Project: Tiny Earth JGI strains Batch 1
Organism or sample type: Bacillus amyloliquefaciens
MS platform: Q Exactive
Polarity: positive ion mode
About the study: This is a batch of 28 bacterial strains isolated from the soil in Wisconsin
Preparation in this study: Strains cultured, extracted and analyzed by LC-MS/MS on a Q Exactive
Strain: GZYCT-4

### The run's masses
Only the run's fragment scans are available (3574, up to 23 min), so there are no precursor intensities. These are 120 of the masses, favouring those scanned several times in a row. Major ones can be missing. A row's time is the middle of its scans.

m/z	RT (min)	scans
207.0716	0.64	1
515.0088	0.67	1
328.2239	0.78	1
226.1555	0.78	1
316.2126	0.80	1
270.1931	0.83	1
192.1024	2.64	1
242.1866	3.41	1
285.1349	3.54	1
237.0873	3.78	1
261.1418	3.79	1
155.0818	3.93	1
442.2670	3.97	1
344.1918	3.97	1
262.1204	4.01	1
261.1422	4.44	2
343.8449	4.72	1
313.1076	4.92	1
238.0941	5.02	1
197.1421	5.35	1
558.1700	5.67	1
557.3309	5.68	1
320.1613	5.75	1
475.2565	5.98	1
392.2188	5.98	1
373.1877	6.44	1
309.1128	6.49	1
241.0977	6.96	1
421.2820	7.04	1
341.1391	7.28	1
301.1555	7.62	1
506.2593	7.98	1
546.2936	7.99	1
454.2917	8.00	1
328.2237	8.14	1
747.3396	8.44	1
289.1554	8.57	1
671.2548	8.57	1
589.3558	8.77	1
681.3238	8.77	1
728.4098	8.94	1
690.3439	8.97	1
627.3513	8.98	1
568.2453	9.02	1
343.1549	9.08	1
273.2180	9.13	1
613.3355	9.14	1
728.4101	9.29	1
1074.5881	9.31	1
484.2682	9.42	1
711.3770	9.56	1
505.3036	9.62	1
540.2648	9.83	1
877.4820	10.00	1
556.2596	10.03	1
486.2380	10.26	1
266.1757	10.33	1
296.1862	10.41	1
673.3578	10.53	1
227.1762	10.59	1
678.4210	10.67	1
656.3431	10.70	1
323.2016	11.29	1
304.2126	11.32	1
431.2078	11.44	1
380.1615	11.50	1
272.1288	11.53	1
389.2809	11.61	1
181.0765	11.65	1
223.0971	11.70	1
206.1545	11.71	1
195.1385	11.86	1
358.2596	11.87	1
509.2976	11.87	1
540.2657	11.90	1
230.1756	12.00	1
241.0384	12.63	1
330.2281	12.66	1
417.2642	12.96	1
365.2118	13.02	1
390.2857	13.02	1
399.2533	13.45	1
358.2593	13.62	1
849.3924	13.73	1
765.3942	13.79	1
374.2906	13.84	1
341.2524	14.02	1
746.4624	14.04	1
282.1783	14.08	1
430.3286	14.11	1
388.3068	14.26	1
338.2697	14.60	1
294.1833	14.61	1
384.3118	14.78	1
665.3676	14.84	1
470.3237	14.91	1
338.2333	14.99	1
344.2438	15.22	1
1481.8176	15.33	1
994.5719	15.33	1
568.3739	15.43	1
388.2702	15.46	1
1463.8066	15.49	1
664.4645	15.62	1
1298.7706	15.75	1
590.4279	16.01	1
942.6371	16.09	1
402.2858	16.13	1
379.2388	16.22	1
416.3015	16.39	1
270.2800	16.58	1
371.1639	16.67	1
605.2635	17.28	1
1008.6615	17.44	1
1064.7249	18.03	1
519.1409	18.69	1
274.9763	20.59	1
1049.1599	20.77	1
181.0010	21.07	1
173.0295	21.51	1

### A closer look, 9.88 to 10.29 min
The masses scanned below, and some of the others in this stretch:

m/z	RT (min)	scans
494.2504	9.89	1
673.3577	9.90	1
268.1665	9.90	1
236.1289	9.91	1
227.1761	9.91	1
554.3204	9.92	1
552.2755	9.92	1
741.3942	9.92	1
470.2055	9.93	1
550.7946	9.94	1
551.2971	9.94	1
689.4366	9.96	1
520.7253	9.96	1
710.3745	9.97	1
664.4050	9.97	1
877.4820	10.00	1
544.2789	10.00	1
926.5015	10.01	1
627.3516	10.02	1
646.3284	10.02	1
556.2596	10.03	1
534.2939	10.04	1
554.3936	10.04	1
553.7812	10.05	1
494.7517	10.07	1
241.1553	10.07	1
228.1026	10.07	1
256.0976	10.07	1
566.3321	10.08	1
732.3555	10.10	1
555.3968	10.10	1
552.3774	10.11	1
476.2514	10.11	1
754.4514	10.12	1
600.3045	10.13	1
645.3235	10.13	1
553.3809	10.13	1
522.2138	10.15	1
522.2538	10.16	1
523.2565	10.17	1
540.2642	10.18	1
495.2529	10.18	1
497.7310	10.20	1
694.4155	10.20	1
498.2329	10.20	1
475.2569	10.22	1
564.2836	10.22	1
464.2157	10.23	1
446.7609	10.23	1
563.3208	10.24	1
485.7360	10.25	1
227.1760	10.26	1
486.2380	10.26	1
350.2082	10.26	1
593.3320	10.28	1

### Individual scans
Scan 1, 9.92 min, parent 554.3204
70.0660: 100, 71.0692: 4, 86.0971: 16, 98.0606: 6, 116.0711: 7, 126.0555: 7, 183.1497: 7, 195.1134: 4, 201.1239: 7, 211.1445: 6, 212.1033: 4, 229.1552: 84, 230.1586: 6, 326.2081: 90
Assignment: Ion C26H44N5O8+, likely [M+H]+ of C26H43N5O8; structure open. Estimated probability 0.98. Class: Polypeptides.
Peak formulas, by exact mass:
- m/z 70.0660 C4H8N+
- m/z 86.0971 C5H12N+
- m/z 98.0606 C5H8NO+
- m/z 116.0711 C5H10NO2+
- m/z 126.0555 C6H8NO2+
- m/z 183.1497 C10H19N2O+
- m/z 195.1134 C10H15N2O2+
- m/z 201.1239 C9H17N2O3+
- m/z 211.1445 C11H19N2O2+
- m/z 229.1552 C11H21N2O3+
- m/z 326.2081 C16H28N3O4+
Chance of each structure for C26H43N5O8 [M+H]+:
- CCC(C)C(NC(=O)C1CCCN1C(=O)C1CCCN1C(=O)C(NC(=O)C(N)CC(=O)O)C(C)CC)C(=O)O (in silico) (11%)
- other (89%)

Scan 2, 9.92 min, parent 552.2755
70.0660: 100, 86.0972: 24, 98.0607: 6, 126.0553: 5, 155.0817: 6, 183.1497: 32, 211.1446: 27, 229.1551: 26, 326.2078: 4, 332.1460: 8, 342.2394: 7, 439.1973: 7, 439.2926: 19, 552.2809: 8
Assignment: Low-mass fragments fit 155.0817 C7H11N2O2+, 98.0607 C5H8NO+, 86.0972 C5H12N+. Possible markers: 86.0972 (leucine or isoleucine immonium). No confident formula. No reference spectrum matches.

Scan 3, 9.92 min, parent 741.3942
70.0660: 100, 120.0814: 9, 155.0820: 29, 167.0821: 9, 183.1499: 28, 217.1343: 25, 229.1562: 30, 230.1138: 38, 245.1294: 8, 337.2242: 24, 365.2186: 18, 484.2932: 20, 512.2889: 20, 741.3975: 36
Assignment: Tentative composition C36H53N8O9+. This spectrum alone may not be enough to confirm it. Estimated probability 0.60.
Peak formulas, by exact mass:
- m/z 70.0660 C4H8N+
- m/z 120.0814 C8H10N+
- m/z 155.0820 C7H11N2O2+
- m/z 167.0821 C8H11N2O2+
- m/z 183.1499 C10H19N2O+
- m/z 217.1343 C13H17N2O+
- m/z 229.1562 C11H21N2O3+
- m/z 230.1138 C9H16N3O4+
- m/z 245.1294 C14H17N2O2+
- m/z 365.2186 C17H33O8+
- m/z 741.3975 C36H53N8O9+ (precursor)
Chance of each structure for C36H52N8O9 [M+H]+:
- CCC(C)C(NC(=O)C1CCCN1C(=O)CNC(=O)C1CCCN1C(=O)C(N)Cc1ccccc1)C(=O)N1CCCC1C(=O)NC(CC(N)=O)C(=O)O (36%)
- other (64%)

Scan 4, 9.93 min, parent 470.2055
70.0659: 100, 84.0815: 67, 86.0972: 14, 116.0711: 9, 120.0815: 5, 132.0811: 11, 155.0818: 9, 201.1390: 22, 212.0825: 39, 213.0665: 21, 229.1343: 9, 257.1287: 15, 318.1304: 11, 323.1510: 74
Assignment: Low-mass fragments fit 155.0818 C7H11N2O2+, 132.0811 C9H10N+, 116.0711 C5H10NO2+, 86.0972 C5H12N+, 84.0815 C5H10N+. Possible markers: 84.0815 (lysine or pipecolate immonium). No confident formula. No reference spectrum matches.

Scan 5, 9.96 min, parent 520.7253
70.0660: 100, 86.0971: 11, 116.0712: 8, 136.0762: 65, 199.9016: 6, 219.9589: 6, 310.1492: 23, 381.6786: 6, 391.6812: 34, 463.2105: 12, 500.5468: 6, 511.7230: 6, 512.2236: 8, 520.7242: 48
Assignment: Low-mass fragments fit 136.0762 C8H10NO+, 116.0712 C5H10NO2+, 86.0971 C5H12N+. Possible markers: 136.0762 (tyrosine immonium). No confident formula. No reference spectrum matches.

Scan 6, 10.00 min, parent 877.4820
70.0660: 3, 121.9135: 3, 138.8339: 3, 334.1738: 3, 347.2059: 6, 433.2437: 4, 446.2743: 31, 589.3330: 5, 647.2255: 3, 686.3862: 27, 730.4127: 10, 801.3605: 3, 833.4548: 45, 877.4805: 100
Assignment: Ion C43H66N8NaO10+, likely [M+Na]+ of C43H66N8O10; structure open. Estimated probability 0.91. Class: Polypeptides.
Peak formulas, by exact mass:
- m/z 70.0660 C4H8N+
- m/z 334.1738 C12H24N5O6+
- m/z 686.3862 C32H53N7NaO8+
- m/z 730.4127 C34H57N7NaO9+
- m/z 833.4548 C41H62N8NaO9+ (C2H4O lost)
- m/z 877.4805 C43H66N8NaO10+ (precursor)
Chance of each structure for C43H66N8O10 [M+Na]+:
- CC(C)C(NC(=O)C(NC(=O)C1CCCN1C(=O)C(N)C(C)O)C(C)C)C(=O)NC(C(=O)N1CCCC1C(=O)N1CCCC1C(=O)NC(Cc1ccccc1)C(=O)O)C(C)C (48%)
- other (52%)

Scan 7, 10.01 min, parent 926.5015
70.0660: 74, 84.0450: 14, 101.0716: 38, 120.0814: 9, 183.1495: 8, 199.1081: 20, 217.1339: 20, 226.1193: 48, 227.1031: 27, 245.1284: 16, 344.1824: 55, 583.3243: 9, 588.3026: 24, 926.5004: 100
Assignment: Ion C45H68N9O12+, likely [M+H]+ of C45H67N9O12; structure open. Estimated probability 0.97. Class: Carboxylic acids and derivatives.
Peak formulas, by exact mass:
- m/z 70.0660 C4H8N+
- m/z 84.0450 C4H6NO+
- m/z 101.0716 C4H9N2O+
- m/z 120.0814 C8H10N+
- m/z 183.1495 C10H19N2O+
- m/z 199.1081 C9H15N2O3+
- m/z 217.1339 C13H17N2O+
- m/z 226.1193 C10H16N3O3+
- m/z 227.1031 C10H15N2O4+
- m/z 245.1284 C12H15N5O+•
- m/z 344.1824 C15H26N3O6+
- m/z 926.5004 C45H68N9O12+ (precursor)

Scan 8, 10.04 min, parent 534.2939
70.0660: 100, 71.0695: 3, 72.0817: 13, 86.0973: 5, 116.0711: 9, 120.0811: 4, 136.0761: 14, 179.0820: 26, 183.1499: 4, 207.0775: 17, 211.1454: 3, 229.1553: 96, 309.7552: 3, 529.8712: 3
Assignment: Tentative composition C26H40N5O7+. Estimated probability 0.84.
Peak formulas, by exact mass:
- m/z 70.0660 C4H8N+
- m/z 72.0817 C4H10N+
- m/z 86.0973 C5H12N+
- m/z 116.0711 C5H10NO2+
- m/z 136.0761 C8H10NO+
- m/z 179.0820 C9H11N2O2+
- m/z 207.0775 C10H11N2O3+
- m/z 229.1553 C11H21N2O3+

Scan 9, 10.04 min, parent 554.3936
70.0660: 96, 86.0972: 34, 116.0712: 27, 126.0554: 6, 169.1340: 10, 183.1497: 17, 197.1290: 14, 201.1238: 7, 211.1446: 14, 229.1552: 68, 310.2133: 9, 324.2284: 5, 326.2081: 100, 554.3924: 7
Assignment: Tentative composition C28H52N5O6+. This ion alone may not settle the call. Estimated probability 0.59.
Peak formulas, by exact mass:
- m/z 70.0660 C4H8N+
- m/z 86.0972 C5H12N+
- m/z 116.0712 C5H10NO2+
- m/z 126.0554 C6H8NO2+
- m/z 169.1340 C9H17N2O+
- m/z 183.1497 C10H19N2O+
- m/z 197.1290 C10H17N2O2+
- m/z 201.1238 C9H17N2O3+
- m/z 211.1446 C11H19N2O2+
- m/z 229.1552 C11H21N2O3+
- m/z 310.2133 C16H28N3O3+
- m/z 324.2284 C17H30N3O3+
- m/z 326.2081 C16H28N3O4+
- m/z 554.3924 C28H52N5O6+ (precursor)

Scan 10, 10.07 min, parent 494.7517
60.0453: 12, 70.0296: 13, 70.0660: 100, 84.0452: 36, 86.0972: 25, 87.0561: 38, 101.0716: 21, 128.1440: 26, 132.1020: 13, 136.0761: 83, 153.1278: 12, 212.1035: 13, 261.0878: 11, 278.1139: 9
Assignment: Low-mass fragments fit 153.1278 C10H17O+, 136.0761 C8H10NO+, 132.1020 C6H14NO2+, 128.1440 C8H18N+, 101.0716 C4H9N2O+, 87.0561 C3H7N2O+, 86.0972 C5H12N+, 84.0452 C4H6NO+. Possible markers: 136.0761 (tyrosine immonium), 86.0972 (leucine or isoleucine immonium), 84.0452 (glutamate or glutamine fragment). No confident formula. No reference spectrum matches.

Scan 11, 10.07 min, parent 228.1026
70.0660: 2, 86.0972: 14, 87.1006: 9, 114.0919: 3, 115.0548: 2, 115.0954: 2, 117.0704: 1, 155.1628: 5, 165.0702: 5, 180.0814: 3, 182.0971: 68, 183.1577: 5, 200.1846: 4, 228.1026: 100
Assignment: Composition C14H14NO2+; not identified further. Estimated probability 1.00.
Peak formulas, by exact mass:
- m/z 165.0702 C13H9+ (CH5NO2 lost)
- m/z 180.0814 C13H10N+ (CH4O2 lost)
- m/z 182.0971 C13H12N+ (CH2O2 lost)
- m/z 228.1026 C14H14NO2+ (precursor)

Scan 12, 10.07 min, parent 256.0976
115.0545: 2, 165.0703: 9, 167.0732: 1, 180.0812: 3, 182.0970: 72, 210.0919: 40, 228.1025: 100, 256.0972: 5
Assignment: Ion C15H14NO3+, likely [M+H]+ of C15H13NO3; structure open. Estimated probability 0.80.
Peak formulas, by exact mass:
- m/z 165.0703 C13H9+ (C2H5NO3 lost)
- m/z 182.0970 C13H12N+ (C2H2O3 lost)
- m/z 210.0919 C14H12NO+ (CH2O2 lost)
- m/z 228.1025 C14H14NO2+ (CO lost)
- m/z 256.0972 C15H14NO3+ (precursor)
Chance of each structure for C15H13NO3 [M+H]+:
- O=Cc1ccc2n1C(Cc1ccccc1)C(=O)OC2 (31%)
- other (69%)

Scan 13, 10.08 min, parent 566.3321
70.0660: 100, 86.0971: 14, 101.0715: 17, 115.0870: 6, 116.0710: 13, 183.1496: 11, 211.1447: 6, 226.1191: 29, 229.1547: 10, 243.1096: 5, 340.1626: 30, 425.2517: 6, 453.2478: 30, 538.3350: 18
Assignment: Ion C26H44N7O7+, likely [M+H]+ of C26H43N7O7; structure open. Estimated probability 0.96. Class: Carboxylic acids and derivatives.
Peak formulas, by exact mass:
- m/z 70.0660 C4H8N+
- m/z 86.0971 C5H12N+
- m/z 101.0715 C4H9N2O+
- m/z 115.0870 C5H11N2O+
- m/z 116.0710 C5H10NO2+
- m/z 183.1496 C10H19N2O+
- m/z 211.1447 C11H19N2O2+
- m/z 226.1191 C10H16N3O3+
- m/z 229.1547 C11H21N2O3+
- m/z 243.1096 C9H15N4O4+
- m/z 340.1626 C14H22N5O5+
- m/z 425.2517 C19H33N6O5+
- m/z 453.2478 C20H33N6O6+

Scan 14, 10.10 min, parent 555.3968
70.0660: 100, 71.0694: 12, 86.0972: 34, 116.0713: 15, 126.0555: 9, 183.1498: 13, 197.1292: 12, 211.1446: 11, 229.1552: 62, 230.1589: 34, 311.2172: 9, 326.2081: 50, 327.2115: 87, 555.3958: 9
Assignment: Low-mass fragments fit 126.0555 C6H8NO2+, 116.0713 C5H10NO2+, 86.0972 C5H12N+. Possible markers: 86.0972 (leucine or isoleucine immonium). No confident formula. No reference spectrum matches.

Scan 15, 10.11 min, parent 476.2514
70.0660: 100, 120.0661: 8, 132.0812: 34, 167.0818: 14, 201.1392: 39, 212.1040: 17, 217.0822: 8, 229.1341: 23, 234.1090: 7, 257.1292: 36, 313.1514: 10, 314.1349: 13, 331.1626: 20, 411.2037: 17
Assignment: Tentative composition C23H34N5O6+. Estimated probability 0.78.
Peak formulas, by exact mass:
- m/z 70.0660 C4H8N+
- m/z 120.0661 C4H10NO3+
- m/z 132.0812 C9H10N+
- m/z 167.0818 C8H11N2O2+
- m/z 201.1392 C13H17N2+
- m/z 212.1040 C9H14N3O3+
- m/z 217.0822 C8H13N2O5+
- m/z 229.1341 C14H17N2O+
- m/z 234.1090 C8H16N3O5+
- m/z 257.1292 C15H17N2O2+
- m/z 313.1514 C13H21N4O5+
- m/z 314.1349 C13H20N3O6+
- m/z 331.1626 C13H23N4O6+
- m/z 411.2037 C22H27N4O4+

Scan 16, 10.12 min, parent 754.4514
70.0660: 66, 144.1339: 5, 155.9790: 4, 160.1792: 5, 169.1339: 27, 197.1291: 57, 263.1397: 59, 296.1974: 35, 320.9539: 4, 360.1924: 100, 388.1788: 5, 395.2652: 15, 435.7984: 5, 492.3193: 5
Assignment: Ion C39H60N7O8+, likely [M+H]+ of C39H59N7O8; structure open. Estimated probability 0.97. Class: Polypeptides.
Peak formulas, by exact mass:
- m/z 70.0660 C4H8N+
- m/z 169.1339 C9H17N2O+
- m/z 197.1291 C10H17N2O2+
- m/z 263.1397 C14H19N2O3+
- m/z 296.1974 C15H26N3O3+
- m/z 360.1924 C19H26N3O4+
- m/z 388.1788 C22H22N5O2+
- m/z 395.2652 C19H39O8+
- m/z 492.3193 C25H42N5O5+
Chance of each structure for C39H59N7O8 [M+H]+:
- CC(C)C(NC(=O)C1CCCN1)C(=O)NC(C(=O)NC(C(=O)N1CCCC1C(=O)N1CCCC1C(=O)NC(Cc1ccccc1)C(=O)O)C(C)C)C(C)C (in silico) (8%)
- CC(C)C(N)C(=O)N1CCCC1C(=O)NC(C(=O)NC(C(=O)N1CCCC1C(=O)N1CCCC1C(=O)NC(Cc1ccccc1)C(=O)O)C(C)C)C(C)C (in silico) (4%)
- other (88%)

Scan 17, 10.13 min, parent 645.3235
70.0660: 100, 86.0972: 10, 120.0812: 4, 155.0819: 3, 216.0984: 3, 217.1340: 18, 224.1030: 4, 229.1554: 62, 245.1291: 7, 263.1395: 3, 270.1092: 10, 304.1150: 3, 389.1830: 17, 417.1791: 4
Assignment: Ion C31H45N6O9+, likely [M+H]+ of C31H44N6O9; structure open. Estimated probability 0.92. Class: Polypeptides.
Peak formulas, by exact mass:
- m/z 70.0660 C4H8N+
- m/z 86.0972 C5H12N+
- m/z 217.1340 C13H17N2O+
- m/z 229.1554 C11H21N2O3+
- m/z 245.1291 C14H17N2O2+
- m/z 270.1092 C11H16N3O5+

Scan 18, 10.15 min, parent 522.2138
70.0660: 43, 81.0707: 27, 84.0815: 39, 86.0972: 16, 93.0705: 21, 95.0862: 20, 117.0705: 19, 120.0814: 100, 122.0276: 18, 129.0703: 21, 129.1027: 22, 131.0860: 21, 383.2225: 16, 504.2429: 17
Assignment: Low-mass fragments fit 131.0860 C10H11+, 129.1027 C6H13N2O+, 129.0703 C10H9+, 120.0814 C8H10N+, 117.0705 C9H9+, 95.0862 C7H11+, 93.0705 C7H9+, 86.0972 C5H12N+, 84.0815 C5H10N+, 81.0707 C6H9+. Possible markers: 120.0814 (phenylalanine immonium), 86.0972 (leucine or isoleucine immonium), 84.0815 (lysine or pipecolate immonium). No confident formula. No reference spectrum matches.

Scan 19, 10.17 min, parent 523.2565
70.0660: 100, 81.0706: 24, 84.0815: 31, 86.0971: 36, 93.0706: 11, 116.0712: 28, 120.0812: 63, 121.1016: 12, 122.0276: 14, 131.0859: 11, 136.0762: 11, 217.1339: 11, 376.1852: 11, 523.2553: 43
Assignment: Tentative composition C28H35N4O6+. Estimated probability 0.61.
Peak formulas, by exact mass:
- m/z 70.0660 C4H8N+
- m/z 81.0706 C6H9+
- m/z 84.0815 C5H10N+
- m/z 86.0971 C5H12N+
- m/z 93.0706 C7H9+
- m/z 116.0712 C5H10NO2+
- m/z 120.0812 C8H10N+
- m/z 121.1016 C9H13+
- m/z 131.0859 C10H11+
- m/z 136.0762 C8H10NO+
- m/z 217.1339 C13H17N2O+
- m/z 523.2553 C28H35N4O6+ (precursor)

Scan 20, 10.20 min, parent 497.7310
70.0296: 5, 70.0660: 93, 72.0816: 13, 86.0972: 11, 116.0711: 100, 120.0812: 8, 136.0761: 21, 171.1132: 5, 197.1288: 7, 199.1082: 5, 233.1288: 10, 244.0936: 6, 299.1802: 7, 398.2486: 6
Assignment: Low-mass fragments fit 136.0761 C8H10NO+, 120.0812 C8H10N+, 116.0711 C5H10NO2+, 86.0972 C5H12N+. Possible markers: 136.0761 (tyrosine immonium). No confident formula. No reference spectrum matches.

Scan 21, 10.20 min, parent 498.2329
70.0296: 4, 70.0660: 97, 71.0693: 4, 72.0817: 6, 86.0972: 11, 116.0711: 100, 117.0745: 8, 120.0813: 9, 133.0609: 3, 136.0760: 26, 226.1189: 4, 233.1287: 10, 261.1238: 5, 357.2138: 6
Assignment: Low-mass fragments fit 136.0760 C8H10NO+, 120.0813 C8H10N+, 116.0711 C5H10NO2+, 86.0972 C5H12N+. Possible markers: 136.0760 (tyrosine immonium). No confident formula. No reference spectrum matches.

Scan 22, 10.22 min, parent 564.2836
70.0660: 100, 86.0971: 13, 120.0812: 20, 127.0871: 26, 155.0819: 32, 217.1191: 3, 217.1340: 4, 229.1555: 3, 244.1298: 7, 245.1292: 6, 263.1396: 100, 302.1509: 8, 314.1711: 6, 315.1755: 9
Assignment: Ion C30H38N5O6+, likely [M+H]+ of C30H37N5O6; structure open. Estimated probability 0.98. Class: Polypeptides.
Peak formulas, by exact mass:
- m/z 70.0660 C4H8N+
- m/z 86.0971 C5H12N+
- m/z 120.0812 C8H10N+
- m/z 127.0871 C6H11N2O+
- m/z 155.0819 C7H11N2O2+
- m/z 244.1298 C10H18N3O4+
- m/z 245.1292 C14H17N2O2+
- m/z 263.1396 C14H19N2O3+
- m/z 302.1509 C16H20N3O3+
- m/z 315.1755 C23H23O+
Chance of each structure for C30H37N5O6 [M+H]+:
- NCC(=O)N1CCCC1C(=O)NC(Cc1ccccc1)C(=O)N1CCCC1C(=O)NC(Cc1ccccc1)C(=O)O (in silico) (22%)
- other (78%)

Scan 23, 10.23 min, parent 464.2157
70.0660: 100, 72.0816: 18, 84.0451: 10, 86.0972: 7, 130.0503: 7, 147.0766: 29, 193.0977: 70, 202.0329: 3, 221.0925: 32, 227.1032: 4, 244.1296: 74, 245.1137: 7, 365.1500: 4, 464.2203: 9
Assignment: Ion C21H30N5O7+, likely [M+H]+ of C21H29N5O7; structure open. Estimated probability 0.98.
Peak formulas, by exact mass:
- m/z 70.0660 C4H8N+
- m/z 72.0816 C4H10N+
- m/z 84.0451 C4H6NO+
- m/z 86.0972 C5H12N+
- m/z 130.0503 C5H8NO3+
- m/z 147.0766 C5H11N2O3+
- m/z 193.0977 C10H13N2O2+
- m/z 221.0925 C11H13N2O3+
- m/z 227.1032 C10H15N2O4+
- m/z 244.1296 C10H18N3O4+
- m/z 245.1137 C10H17N2O5+
- m/z 464.2203 C21H30N5O7+ (precursor)
Chance of each structure for C21H29N5O7 [M+H]+:
- NCC(=O)NC(Cc1ccc(O)cc1)C(=O)N1CCCC1C(=O)NC(CCC(N)=O)C(=O)O (in silico) (16%)
- other (84%)

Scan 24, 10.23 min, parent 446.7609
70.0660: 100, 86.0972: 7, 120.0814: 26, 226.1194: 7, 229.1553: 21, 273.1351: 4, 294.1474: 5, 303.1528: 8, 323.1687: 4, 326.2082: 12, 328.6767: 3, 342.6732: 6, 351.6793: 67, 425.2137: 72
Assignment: Low-mass fragments fit 120.0814 C8H10N+, 86.0972 C5H12N+. Possible markers: 120.0814 (phenylalanine immonium). No confident formula. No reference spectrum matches.

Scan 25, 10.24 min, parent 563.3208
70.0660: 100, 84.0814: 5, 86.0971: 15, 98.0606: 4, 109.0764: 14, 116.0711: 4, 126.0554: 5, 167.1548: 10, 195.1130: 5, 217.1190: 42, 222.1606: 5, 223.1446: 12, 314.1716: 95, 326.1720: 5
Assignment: Low-mass fragments fit 167.1548 C10H19N2+, 109.0764 C6H9N2+, 86.0971 C5H12N+. Possible markers: 86.0971 (leucine or isoleucine immonium). No confident formula. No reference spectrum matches.

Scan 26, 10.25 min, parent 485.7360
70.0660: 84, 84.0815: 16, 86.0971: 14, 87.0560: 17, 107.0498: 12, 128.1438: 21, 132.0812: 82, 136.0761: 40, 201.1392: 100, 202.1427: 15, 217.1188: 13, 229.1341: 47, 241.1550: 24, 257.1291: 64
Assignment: Low-mass fragments fit 136.0761 C8H10NO+, 132.0812 C9H10N+, 128.1438 C8H18N+, 107.0498 C7H7O+, 87.0560 C3H7N2O+, 86.0971 C5H12N+, 84.0815 C5H10N+. Possible markers: 136.0761 (tyrosine immonium), 84.0815 (lysine or pipecolate immonium). No confident formula. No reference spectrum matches.

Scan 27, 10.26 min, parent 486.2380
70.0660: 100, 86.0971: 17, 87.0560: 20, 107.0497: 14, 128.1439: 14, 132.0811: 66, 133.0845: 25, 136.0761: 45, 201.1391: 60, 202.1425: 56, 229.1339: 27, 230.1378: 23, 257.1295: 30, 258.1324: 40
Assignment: Low-mass fragments fit 136.0761 C8H10NO+, 132.0811 C9H10N+, 128.1439 C8H18N+, 107.0497 C7H7O+, 87.0560 C3H7N2O+, 86.0971 C5H12N+. Possible markers: 136.0761 (tyrosine immonium), 86.0971 (leucine or isoleucine immonium). No confident formula. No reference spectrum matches.

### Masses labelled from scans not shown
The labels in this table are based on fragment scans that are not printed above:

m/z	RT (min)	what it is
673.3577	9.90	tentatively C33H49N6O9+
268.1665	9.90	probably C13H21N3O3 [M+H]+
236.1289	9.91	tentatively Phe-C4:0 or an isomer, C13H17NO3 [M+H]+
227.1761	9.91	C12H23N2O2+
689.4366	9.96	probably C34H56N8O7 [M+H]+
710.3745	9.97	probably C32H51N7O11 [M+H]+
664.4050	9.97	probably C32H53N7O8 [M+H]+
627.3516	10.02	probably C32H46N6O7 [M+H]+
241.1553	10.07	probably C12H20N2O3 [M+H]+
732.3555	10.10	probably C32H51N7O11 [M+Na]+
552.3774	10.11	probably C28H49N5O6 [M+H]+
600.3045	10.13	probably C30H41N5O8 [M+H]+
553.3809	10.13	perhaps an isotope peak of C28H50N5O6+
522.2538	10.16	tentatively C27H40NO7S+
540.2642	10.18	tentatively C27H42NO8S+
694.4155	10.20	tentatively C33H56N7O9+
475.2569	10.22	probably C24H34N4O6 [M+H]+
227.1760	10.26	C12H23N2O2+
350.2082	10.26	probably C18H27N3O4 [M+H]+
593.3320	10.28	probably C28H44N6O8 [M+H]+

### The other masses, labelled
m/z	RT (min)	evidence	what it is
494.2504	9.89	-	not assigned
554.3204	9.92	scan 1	probably C26H43N5O8 [M+H]+
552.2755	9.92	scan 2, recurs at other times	not assigned (perhaps background, or a peak's tail)
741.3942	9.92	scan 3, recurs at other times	tentatively C36H53N8O9+ (perhaps background, or a peak's tail)
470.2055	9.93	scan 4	not assigned
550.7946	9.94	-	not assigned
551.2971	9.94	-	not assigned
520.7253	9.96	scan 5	not assigned
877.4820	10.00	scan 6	probably C43H66N8O10 [M+Na]+
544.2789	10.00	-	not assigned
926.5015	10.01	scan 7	probably C45H67N9O12 [M+H]+
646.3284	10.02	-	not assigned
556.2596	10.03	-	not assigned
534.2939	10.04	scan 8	tentatively C26H40N5O7+
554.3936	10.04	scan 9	tentatively C28H52N5O6+
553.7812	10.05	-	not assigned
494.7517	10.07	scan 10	not assigned
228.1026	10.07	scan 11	C14H14NO2+
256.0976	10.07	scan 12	probably C15H13NO3 [M+H]+
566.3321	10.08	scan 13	probably C26H43N7O7 [M+H]+
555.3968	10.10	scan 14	not assigned
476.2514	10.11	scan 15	tentatively C23H34N5O6+
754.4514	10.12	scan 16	probably C39H59N7O8 [M+H]+
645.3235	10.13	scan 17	probably C31H44N6O9 [M+H]+
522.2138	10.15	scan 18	not assigned
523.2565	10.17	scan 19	tentatively C28H35N4O6+
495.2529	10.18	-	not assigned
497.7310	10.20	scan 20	not assigned
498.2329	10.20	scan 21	not assigned
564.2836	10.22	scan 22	probably C30H37N5O6 [M+H]+
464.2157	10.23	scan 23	probably C21H29N5O7 [M+H]+
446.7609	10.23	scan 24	not assigned
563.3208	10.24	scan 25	not assigned
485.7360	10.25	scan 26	not assigned
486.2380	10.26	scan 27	not assigned